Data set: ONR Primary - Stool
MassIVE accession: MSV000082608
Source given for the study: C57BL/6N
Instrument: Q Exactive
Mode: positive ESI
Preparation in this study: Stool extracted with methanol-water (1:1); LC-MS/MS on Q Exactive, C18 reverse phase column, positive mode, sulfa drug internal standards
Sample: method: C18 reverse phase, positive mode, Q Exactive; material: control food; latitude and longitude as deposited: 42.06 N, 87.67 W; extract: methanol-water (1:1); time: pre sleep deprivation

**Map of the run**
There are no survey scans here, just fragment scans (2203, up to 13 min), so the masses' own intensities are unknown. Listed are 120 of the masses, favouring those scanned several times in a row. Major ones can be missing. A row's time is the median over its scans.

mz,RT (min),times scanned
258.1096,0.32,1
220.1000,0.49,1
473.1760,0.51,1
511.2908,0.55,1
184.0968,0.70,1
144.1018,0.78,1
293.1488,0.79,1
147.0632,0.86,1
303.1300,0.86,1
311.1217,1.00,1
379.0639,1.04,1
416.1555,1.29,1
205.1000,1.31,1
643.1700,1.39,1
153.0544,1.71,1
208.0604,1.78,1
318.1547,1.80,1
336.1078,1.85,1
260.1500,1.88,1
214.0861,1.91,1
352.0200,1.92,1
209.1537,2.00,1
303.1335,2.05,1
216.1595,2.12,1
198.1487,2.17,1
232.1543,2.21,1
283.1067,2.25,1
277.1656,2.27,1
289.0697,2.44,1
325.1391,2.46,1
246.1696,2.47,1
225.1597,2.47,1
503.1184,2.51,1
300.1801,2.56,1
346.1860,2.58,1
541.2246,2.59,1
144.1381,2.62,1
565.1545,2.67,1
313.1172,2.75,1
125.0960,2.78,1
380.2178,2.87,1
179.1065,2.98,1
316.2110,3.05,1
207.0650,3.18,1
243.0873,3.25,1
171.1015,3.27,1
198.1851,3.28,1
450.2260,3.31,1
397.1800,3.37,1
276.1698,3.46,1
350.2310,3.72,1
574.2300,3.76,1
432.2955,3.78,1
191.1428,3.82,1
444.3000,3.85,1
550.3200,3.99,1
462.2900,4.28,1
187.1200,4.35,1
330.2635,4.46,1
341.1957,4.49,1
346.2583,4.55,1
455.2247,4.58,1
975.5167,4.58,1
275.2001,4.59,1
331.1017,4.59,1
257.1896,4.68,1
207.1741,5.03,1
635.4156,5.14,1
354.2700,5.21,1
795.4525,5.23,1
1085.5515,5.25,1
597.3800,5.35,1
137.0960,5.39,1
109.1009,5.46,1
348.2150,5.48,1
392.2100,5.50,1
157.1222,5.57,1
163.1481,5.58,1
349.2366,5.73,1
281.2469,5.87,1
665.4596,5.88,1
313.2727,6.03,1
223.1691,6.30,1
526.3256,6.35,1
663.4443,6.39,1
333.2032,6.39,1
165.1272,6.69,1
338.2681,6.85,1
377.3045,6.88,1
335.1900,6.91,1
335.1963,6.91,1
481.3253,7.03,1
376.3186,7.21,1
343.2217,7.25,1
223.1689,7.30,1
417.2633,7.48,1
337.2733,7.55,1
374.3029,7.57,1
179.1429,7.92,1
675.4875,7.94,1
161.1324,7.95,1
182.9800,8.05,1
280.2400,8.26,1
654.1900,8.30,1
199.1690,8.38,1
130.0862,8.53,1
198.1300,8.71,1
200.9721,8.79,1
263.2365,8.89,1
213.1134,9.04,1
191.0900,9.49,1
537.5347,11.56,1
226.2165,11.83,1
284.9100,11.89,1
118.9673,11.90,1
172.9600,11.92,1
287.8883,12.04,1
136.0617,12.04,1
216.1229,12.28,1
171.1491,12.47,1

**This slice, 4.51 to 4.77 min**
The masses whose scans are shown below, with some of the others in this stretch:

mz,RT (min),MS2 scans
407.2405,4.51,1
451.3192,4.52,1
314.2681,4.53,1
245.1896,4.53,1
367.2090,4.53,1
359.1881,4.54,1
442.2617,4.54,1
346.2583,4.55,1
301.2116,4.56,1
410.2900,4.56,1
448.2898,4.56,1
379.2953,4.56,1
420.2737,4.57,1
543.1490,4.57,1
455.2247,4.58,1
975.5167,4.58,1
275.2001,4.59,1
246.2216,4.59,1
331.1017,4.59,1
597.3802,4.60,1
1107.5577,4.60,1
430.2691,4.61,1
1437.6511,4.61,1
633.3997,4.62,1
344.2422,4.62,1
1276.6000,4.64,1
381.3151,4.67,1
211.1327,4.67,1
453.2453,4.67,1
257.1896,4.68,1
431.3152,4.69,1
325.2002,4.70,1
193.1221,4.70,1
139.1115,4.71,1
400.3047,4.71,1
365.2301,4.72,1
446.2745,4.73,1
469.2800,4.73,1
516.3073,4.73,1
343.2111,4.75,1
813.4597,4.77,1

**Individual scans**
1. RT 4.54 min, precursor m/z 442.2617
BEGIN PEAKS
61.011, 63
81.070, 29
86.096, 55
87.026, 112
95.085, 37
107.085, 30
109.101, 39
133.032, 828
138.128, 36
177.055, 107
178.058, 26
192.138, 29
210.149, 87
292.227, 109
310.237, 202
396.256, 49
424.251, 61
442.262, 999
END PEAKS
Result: Assigned ions: 310.237 C18H32NO3+, 292.227 C18H30NO2+, 210.149 C12H20NO2+, 177.055 C10H9O3+, 133.032 C5H9O2S+, 87.026 C4H7S+. C23H40NO5S+; most likely C23H39NO5S as [M+H]+. No structure assigned.

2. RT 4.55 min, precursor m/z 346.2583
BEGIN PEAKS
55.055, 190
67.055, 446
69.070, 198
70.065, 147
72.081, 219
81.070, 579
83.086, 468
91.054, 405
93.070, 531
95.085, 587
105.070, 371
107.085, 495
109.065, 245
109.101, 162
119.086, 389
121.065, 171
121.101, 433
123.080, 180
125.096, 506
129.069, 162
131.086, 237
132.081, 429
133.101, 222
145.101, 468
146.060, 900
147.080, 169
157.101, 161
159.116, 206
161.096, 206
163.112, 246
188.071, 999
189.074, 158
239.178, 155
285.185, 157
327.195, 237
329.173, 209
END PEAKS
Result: Ion formula probably C18H36NO5+.

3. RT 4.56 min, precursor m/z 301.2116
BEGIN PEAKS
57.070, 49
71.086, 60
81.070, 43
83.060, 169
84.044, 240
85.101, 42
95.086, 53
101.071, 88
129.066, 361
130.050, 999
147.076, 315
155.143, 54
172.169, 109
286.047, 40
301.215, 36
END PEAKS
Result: Fragments: 147.076 C5H11N2O3+, 130.050 C5H8NO3+, 129.066 C5H9N2O2+, 84.044 C4H6NO+. [M+H]+ of Gln-C10:0 (C15H28N2O4); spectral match. CCCCCCCCCC(=O)NC(CCC(N)=O)C(=O)O

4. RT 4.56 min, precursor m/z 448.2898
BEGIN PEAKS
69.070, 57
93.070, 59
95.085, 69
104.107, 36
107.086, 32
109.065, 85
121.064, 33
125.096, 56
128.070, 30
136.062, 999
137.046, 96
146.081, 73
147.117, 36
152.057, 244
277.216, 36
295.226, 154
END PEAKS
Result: Low-mass fragments fit 146.081 C6H12NO3+, 137.046 C5H5N4O+, 136.062 C5H6N5+, 109.065 C7H9O+, 95.085 C7H11+. Often a marker: 136.062 (protonated adenine); isomers are possible.

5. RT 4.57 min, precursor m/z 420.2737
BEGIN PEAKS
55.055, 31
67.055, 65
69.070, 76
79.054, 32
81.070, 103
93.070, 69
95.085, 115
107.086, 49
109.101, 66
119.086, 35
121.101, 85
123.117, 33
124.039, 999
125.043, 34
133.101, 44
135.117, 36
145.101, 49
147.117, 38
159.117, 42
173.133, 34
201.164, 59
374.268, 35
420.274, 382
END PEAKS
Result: Level 4: C24H38NO5+.

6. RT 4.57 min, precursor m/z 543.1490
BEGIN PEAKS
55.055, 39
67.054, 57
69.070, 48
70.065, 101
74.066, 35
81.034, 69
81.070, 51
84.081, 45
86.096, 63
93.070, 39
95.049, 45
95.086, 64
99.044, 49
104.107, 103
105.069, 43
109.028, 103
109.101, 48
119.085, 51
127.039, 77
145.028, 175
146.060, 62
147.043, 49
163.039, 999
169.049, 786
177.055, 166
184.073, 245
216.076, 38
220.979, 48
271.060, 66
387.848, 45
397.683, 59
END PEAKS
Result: Low-mass fragments fit 169.049 C8H9O4+, 127.039 C6H7O3+, 109.028 C6H5O2+, 104.107 C5H14NO+, 70.065 C4H8N+.

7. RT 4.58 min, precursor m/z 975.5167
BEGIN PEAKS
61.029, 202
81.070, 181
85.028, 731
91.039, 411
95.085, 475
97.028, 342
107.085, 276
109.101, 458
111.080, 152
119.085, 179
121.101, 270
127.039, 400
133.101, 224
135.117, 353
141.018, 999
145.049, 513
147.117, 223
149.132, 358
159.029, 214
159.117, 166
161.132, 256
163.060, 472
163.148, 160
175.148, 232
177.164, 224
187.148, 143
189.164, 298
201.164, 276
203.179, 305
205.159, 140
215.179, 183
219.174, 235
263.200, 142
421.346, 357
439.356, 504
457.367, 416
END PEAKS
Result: Composition C48H79O20+; not identified further.

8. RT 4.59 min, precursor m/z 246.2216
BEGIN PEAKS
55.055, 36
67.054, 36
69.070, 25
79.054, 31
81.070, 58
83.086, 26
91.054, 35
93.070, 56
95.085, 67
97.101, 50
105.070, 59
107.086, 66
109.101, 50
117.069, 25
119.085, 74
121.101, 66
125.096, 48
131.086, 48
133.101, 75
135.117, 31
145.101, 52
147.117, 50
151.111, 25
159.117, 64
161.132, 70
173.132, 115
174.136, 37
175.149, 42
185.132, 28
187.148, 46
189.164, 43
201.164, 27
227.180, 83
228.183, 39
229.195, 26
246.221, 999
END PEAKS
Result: Mass differences fit NH3 to 229.195, C2H7N to 201.164, C3H9N to 187.148. Assigned ions: 173.132 C13H17+, 161.132 C12H17+, 133.101 C10H13+, 121.101 C9H13+, 119.085 C9H11+, 95.085 C7H11+. Ion formula probably C17H28N+.

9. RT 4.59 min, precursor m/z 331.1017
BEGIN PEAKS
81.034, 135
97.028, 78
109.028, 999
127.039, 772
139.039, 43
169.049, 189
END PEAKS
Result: Composition C14H19O9+; not identified further. Class: Carboxylic acids and derivatives.
Possible structures for C14H20O10 [M+H-H2O]+ (probability): CC(=O)OCC1OC(O)C(OC(C)=O)C(OC(C)=O)C1OC(C)=O (0.18); other (0.82)

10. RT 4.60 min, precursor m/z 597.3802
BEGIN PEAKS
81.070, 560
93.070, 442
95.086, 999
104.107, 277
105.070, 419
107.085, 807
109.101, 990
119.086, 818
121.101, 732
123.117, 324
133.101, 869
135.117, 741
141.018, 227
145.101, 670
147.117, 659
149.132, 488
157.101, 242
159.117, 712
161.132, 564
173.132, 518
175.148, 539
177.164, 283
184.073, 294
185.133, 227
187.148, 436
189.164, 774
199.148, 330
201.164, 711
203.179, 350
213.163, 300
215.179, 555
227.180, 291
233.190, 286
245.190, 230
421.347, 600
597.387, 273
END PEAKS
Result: Assigned ions: 189.164 C14H21+, 133.101 C10H13+, 119.086 C9H11+, 109.101 C8H13+, 107.085 C8H11+, 95.086 C7H11+. Composition C36H53O7+; not identified further.

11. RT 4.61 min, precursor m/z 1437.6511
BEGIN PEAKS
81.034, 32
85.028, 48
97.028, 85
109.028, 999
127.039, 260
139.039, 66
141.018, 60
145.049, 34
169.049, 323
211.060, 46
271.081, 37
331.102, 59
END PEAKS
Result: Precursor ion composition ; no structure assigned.

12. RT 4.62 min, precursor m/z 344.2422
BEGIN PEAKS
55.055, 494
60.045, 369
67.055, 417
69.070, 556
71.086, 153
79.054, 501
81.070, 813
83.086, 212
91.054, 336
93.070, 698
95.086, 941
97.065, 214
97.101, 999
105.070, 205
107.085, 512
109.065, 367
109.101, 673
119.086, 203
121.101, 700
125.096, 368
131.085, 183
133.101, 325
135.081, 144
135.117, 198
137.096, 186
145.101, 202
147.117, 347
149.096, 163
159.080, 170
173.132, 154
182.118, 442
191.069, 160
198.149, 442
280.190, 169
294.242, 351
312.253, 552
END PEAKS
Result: Assigned ions: 97.101 C7H13+, 95.086 C7H11+, 81.070 C6H9+. Ion formula probably C18H34NO5+.

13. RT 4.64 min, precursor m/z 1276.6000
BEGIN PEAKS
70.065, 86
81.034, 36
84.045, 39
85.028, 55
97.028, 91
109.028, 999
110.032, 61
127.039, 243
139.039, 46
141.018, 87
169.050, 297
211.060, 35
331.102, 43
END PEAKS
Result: Composition C61H95O28+; not identified further. What was isolated is the M+1 isotope of that ion.

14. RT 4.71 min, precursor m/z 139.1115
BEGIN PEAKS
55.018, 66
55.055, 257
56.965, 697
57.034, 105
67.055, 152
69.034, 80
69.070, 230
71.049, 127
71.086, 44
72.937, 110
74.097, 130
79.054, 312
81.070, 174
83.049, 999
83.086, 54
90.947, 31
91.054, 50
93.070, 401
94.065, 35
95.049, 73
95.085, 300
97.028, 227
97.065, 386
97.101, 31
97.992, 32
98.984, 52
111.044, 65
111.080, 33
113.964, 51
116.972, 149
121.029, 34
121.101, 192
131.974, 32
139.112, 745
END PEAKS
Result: Peaks explained: 97.065 C6H9O+, 95.085 C7H11+, 93.070 C7H9+, 83.049 C5H7O+, 79.054 C6H7+, 55.055 C4H7+. Composition C9H15O+; not identified further.

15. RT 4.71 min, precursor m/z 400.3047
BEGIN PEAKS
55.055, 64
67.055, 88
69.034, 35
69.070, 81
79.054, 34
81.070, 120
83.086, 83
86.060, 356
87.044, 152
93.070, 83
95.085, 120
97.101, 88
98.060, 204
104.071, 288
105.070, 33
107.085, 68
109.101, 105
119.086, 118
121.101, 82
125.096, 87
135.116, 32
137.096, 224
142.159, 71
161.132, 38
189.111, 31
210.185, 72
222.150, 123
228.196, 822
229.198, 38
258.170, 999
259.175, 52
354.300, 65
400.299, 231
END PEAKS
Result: Ion formula probably C22H42NO5+.

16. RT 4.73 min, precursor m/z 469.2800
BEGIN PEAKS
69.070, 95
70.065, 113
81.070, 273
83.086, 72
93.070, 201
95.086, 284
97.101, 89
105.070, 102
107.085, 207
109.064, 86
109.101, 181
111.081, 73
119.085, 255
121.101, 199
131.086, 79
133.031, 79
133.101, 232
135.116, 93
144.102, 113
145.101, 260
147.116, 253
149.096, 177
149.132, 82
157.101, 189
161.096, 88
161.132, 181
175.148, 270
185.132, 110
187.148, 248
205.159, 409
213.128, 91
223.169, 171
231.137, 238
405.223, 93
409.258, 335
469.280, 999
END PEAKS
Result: Low-mass fragments fit 147.116 C11H15+, 145.101 C11H13+, 119.085 C9H11+, 95.086 C7H11+, 81.070 C6H9+.

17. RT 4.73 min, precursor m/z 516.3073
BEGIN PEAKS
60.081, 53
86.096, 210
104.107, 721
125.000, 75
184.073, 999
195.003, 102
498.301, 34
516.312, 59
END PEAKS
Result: Assigned product ions: 184.073 C5H15NO4P+, 125.000 C2H6O4P+, 104.107 C5H14NO+, 86.096 C5H12N+. Lipid: LPC 18:4 (C26H46NO7P, [M+H]+).

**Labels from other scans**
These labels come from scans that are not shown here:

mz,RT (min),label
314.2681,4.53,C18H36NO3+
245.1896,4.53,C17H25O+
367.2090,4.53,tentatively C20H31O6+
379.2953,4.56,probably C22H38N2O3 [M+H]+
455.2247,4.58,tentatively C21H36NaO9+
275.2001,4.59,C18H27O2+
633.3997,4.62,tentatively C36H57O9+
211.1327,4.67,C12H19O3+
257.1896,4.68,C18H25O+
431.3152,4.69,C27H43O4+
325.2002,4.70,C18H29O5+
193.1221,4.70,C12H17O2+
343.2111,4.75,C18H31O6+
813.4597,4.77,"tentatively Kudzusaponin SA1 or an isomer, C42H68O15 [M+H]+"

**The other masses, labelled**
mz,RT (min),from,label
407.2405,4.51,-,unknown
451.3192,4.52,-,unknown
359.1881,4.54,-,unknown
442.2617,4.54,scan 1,probably C23H39NO5S [M+H]+
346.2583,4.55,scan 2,tentatively C18H36NO5+
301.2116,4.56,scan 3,"putatively Gln-C10:0, C15H28N2O4 [M+H]+"
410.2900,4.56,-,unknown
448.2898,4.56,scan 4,unknown
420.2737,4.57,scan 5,C24H38NO5+
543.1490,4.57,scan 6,unknown
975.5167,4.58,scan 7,C48H79O20+
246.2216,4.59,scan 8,tentatively C17H28N+
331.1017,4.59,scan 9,C14H19O9+
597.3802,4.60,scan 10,C36H53O7+
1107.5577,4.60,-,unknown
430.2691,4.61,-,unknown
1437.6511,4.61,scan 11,unknown
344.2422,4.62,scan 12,tentatively C18H34NO5+
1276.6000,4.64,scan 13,perhaps an isotope peak of C61H95O28+
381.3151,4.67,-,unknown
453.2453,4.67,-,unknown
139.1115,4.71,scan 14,C9H15O+
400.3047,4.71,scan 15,tentatively C22H42NO5+
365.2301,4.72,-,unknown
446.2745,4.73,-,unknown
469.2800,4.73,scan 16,unknown
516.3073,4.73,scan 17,"LPC 18:4, C26H46NO7P [M+H]+"